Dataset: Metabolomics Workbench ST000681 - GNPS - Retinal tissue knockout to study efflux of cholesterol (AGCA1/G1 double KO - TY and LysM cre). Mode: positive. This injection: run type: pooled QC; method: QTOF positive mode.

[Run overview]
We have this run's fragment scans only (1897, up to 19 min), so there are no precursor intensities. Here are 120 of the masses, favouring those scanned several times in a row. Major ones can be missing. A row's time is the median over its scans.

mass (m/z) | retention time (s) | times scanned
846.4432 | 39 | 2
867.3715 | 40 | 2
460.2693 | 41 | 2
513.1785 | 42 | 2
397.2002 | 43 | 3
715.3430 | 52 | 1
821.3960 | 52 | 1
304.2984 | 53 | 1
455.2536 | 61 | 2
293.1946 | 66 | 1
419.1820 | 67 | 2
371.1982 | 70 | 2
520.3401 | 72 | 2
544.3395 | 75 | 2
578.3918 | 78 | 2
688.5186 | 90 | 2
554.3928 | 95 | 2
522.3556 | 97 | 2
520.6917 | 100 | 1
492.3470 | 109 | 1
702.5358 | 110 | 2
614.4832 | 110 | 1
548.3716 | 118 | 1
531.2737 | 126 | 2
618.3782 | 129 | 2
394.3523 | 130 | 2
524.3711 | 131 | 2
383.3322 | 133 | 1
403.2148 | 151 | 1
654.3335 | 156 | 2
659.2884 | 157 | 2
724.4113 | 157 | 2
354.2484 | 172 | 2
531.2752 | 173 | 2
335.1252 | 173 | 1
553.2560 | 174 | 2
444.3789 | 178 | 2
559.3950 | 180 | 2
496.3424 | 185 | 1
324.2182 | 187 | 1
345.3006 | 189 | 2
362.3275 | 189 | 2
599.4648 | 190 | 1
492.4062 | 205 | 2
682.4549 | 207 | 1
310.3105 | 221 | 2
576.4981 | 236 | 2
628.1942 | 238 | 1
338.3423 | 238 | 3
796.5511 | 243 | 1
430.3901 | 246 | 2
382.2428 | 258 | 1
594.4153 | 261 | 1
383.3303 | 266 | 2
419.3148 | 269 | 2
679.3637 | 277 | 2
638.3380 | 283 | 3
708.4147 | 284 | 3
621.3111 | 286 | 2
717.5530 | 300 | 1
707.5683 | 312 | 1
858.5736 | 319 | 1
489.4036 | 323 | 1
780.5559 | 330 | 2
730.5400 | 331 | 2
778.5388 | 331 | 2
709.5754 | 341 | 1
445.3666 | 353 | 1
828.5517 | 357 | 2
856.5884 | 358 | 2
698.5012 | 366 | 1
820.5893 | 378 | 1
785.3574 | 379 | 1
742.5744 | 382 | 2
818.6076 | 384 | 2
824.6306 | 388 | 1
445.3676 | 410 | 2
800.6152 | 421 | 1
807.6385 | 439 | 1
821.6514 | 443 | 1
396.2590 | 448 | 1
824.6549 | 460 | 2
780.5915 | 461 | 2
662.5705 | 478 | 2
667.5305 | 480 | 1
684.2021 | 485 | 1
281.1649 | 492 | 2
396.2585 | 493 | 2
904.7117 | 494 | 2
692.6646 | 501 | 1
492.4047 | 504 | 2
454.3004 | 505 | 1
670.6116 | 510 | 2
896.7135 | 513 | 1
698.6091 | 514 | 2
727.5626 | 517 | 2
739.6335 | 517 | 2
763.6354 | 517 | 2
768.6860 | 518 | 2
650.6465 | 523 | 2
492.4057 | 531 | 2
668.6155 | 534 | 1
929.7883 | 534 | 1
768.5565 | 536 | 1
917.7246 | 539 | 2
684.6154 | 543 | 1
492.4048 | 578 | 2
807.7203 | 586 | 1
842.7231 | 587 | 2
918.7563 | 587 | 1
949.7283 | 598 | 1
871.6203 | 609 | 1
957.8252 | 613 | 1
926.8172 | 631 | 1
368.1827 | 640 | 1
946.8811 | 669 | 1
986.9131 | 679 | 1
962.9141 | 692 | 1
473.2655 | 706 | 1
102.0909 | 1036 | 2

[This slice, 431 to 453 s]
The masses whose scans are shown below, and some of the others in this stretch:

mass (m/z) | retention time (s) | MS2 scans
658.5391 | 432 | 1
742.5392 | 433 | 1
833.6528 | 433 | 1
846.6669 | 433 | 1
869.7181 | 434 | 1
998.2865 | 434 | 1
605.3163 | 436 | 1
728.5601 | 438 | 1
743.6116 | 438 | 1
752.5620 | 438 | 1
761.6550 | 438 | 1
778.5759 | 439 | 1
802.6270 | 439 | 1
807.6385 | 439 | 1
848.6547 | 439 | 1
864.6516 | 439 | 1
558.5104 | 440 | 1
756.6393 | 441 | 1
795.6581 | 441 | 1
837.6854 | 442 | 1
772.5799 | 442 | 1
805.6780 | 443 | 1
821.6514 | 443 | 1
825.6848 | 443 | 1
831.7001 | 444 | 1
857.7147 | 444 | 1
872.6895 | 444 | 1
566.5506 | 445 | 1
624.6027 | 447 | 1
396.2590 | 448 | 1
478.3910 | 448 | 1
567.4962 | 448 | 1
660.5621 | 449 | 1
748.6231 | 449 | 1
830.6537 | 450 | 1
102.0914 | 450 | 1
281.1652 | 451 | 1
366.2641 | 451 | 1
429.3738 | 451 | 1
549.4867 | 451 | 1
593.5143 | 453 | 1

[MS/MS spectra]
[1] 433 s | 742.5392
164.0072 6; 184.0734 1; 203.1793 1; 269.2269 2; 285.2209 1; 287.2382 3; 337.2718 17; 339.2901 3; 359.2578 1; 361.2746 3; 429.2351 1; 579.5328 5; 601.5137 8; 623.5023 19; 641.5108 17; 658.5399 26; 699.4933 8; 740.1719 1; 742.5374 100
Probably PE 36:3, C41H76NO8P, as [M+H]+.
Fragment ions: 184.0734 C5H15NO4P+ | 269.2269 C20H29+ | 287.2382 C20H31O+ | 337.2718 C21H37O3+ | 339.2901 C21H39O3+ | 361.2746 C23H37O3+ | 579.5328 C37H71O4+ | 623.5023 C34H72O7P+ | 658.5399 C41H72NO5+ | 699.4933 C39H72O8P+ (C2H5N lost) | 742.5374 C41H77NO8P+ precursor

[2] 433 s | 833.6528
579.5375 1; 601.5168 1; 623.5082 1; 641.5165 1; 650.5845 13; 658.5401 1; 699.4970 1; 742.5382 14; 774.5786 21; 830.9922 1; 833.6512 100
Probably SM 42:3;O2, C47H91N2O6P, as [M+Na]+.
Fragment ions: 774.5786 C44H82NNaO6P+ (C3H9N lost) | 833.6512 C47H91N2NaO6P+ precursor

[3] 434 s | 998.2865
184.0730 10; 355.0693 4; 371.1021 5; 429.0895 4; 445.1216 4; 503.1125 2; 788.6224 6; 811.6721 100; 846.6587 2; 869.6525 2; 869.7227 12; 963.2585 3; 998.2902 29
Reads as siloxane background ion. This scan alone may not settle the call.

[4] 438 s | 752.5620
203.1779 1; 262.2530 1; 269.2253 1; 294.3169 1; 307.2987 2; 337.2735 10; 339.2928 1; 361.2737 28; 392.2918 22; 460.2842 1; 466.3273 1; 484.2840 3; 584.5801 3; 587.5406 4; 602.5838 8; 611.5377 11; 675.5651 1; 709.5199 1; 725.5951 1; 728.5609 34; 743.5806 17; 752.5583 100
Tentative composition C43H79NO7P+.
Fragment ions: 307.2987 C21H39O+ | 337.2735 C21H37O3+ | 361.2737 C23H37O3+ | 392.2918 C20H43NO4P+ | 484.2840 C25H43NO6P+ | 587.5406 C39H71O3+ | 602.5838 C40H76NO2+ | 611.5377 C41H71O3+ | 752.5583 C43H79NO7P+ precursor

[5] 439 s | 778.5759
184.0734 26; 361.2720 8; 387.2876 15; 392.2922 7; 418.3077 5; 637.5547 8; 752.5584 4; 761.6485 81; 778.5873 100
Tentative composition C45H81NO7P+.

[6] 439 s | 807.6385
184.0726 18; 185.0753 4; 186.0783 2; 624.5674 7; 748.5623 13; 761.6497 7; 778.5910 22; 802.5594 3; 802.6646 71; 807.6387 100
Tentative composition C45H89N2NaO6P+. Another ion of the same compound would help confirm this.

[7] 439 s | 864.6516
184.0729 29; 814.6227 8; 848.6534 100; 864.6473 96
The ion is C50H91NO8P+.

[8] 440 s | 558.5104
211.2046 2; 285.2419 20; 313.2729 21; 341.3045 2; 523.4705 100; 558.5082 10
Fragments are those of a diacylglycerol. Mass fits DG 14:0_16:0, C33H64O5, as [M+NH4]+.
Fragment ions: 285.2419 C17H33O3+ | 313.2729 C19H37O3+ | 523.4705 C33H63O4+ (H2O + NH3 lost) | 558.5082 C33H68NO5+ precursor

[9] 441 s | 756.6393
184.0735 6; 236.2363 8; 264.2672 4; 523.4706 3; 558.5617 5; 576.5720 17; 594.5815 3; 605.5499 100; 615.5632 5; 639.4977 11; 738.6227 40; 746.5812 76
Probably HexCer 38:1;O2, C44H85NO8, as [M+H]+. This scan alone may not settle the call.
Fragment ions: 236.2363 C16H30N+ | 264.2672 C18H34N+ | 558.5617 C38H72NO+ | 576.5720 C38H74NO2+ | 605.5499 C39H73O4+ | 738.6227 C44H84NO7+ (H2O lost)

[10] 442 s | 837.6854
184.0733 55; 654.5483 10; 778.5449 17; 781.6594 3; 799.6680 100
Probably SM 44:4;O2, C49H93N2O6P, as [M+H]+.
Fragment ions: 184.0733 C5H15NO4P+ | 799.6680 C46H92N2O6P+ (C3H2 lost)

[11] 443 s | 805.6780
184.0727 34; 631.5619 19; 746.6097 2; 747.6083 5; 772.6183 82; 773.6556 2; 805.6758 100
Tentative composition C45H94N2O7P+.

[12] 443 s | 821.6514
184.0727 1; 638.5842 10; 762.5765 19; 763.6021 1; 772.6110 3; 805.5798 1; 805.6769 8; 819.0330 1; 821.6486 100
Probably SM 41:2;O2, C46H91N2O6P, as [M+Na]+.
Fragment ions: 762.5765 C43H82NNaO6P+ (C3H9N lost) | 821.6486 C46H91N2NaO6P+ precursor

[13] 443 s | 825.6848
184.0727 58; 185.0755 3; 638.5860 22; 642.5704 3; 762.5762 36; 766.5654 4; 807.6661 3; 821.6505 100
Tentative composition C48H94N2O6P+. This scan alone may not settle the call.

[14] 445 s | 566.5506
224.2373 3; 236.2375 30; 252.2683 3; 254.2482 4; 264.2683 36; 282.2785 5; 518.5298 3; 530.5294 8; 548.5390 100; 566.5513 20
[M+H]+ of Cer 36:1;O2, C36H71NO3 (rule-based lipid annotation).
Fragment ions: 236.2375 C16H30N+ | 264.2683 C18H34N+ | 282.2785 C18H36NO+ | 530.5294 C36H68NO+ (2 H2O lost) | 548.5390 C36H70NO2+ (H2O lost) | 566.5513 C36H72NO3+ precursor

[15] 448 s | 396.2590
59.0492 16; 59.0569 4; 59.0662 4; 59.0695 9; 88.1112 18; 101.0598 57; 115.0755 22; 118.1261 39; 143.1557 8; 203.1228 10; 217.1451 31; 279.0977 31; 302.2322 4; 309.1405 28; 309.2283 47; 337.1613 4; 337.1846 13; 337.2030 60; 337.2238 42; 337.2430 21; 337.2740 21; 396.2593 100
Losses from the precursor: C3H9N to 337.1846. Fragments with one fitting formula: 115.0755 C6H11O2+, 101.0598 C5H9O2+, 88.1112 C5H14N+, 59.0492 C3H7O+. No confident formula. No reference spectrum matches.

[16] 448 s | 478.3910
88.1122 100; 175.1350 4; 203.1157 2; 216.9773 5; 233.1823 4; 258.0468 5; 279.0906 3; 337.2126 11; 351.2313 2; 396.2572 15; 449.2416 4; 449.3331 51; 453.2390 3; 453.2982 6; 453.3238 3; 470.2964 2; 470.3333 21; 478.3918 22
Tentative composition C29H52NO4+. This scan alone may not settle the call.
Fragment ions: 88.1122 C5H14N+ | 478.3918 C29H52NO4+ precursor

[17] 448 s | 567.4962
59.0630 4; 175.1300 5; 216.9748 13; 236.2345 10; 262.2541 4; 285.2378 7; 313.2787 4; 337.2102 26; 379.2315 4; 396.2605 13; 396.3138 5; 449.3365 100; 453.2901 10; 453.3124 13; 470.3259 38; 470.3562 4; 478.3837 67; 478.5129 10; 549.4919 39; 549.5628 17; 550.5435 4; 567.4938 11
Tentative composition C35H67O5+. This scan alone may not settle the call. Some main peaks are unassigned, so the spectrum may be mixed.

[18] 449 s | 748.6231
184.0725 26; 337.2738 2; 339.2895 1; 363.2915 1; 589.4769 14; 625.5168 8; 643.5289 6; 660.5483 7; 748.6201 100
ether phosphatidylcholine; PC O-34:0; C42H86NO7P; [M+H]+.
Fragment ions: 184.0725 C5H15NO4P+ | 337.2738 C21H37O3+ | 625.5168 C34H74O7P+ | 660.5483 C41H75NO3P+ | 748.6201 C42H87NO7P+ precursor

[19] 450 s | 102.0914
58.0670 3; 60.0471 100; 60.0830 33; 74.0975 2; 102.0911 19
Tentative composition C5H12NO+.

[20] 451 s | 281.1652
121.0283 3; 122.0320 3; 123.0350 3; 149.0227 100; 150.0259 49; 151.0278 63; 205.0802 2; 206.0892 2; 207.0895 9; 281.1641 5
Tentative composition C16H23O4+. The selected precursor is its M+2 isotope peak.

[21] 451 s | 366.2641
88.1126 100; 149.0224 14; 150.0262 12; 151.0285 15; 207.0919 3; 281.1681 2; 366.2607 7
Tentative formulas, best first: C21H36NO4+, score 0.66. Assuming C21H36NO4+: peaks explained: 149.0224 C8H5O3+, 88.1126 C5H14N+. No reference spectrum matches.

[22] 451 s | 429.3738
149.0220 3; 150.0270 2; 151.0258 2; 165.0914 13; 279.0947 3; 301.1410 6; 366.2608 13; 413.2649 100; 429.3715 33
Tentative composition C29H49O2+. This scan alone may not settle the call. Some main peaks are unassigned, so the spectrum may be mixed.

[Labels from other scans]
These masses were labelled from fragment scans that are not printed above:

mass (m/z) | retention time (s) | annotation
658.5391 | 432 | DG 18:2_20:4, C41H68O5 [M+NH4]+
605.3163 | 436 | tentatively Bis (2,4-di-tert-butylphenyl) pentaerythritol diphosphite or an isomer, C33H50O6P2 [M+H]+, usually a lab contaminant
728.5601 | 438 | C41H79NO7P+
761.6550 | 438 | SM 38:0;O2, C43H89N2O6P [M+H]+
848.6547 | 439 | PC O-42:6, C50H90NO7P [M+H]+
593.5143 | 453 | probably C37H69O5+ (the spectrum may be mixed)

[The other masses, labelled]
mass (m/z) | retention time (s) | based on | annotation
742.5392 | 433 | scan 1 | likely PE 36:3, C41H76NO8P [M+H]+
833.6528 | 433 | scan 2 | likely SM 42:3;O2, C47H91N2O6P [M+Na]+
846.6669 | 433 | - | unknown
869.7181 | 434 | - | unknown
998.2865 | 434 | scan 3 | probably a siloxane background ion
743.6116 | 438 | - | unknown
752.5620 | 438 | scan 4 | tentatively C43H79NO7P+
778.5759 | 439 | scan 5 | tentatively C45H81NO7P+
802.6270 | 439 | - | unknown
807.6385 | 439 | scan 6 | tentatively C45H89N2NaO6P+
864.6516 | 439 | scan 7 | probably C50H91NO8P+
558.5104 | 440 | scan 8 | DG 14:0_16:0, C33H64O5 [M+NH4]+
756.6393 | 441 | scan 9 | likely HexCer 38:1;O2, C44H85NO8 [M+H]+
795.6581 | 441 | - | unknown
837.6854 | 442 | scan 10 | likely SM 44:4;O2, C49H93N2O6P [M+H]+
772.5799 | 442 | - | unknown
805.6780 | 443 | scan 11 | tentatively C45H94N2O7P+
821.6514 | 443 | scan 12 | likely SM 41:2;O2, C46H91N2O6P [M+Na]+
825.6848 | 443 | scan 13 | tentatively C48H94N2O6P+
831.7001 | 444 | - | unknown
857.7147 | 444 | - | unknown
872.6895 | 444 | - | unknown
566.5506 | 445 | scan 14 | Cer 36:1;O2, C36H71NO3 [M+H]+
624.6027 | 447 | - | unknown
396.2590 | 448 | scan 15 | unknown
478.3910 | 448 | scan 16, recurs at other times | tentatively C29H52NO4+ (perhaps background, or a peak's tail)
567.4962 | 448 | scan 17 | tentatively C35H67O5+ (the spectrum may be mixed)
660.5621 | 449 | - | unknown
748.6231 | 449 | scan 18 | PC O-34:0, C42H86NO7P [M+H]+
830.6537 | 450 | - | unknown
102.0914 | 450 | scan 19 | tentatively C5H12NO+
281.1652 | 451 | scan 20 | perhaps an isotope peak of C16H23O4+
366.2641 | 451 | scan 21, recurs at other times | unknown (perhaps background, or a peak's tail)
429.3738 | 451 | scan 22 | tentatively C29H49O2+ (the spectrum may be mixed)
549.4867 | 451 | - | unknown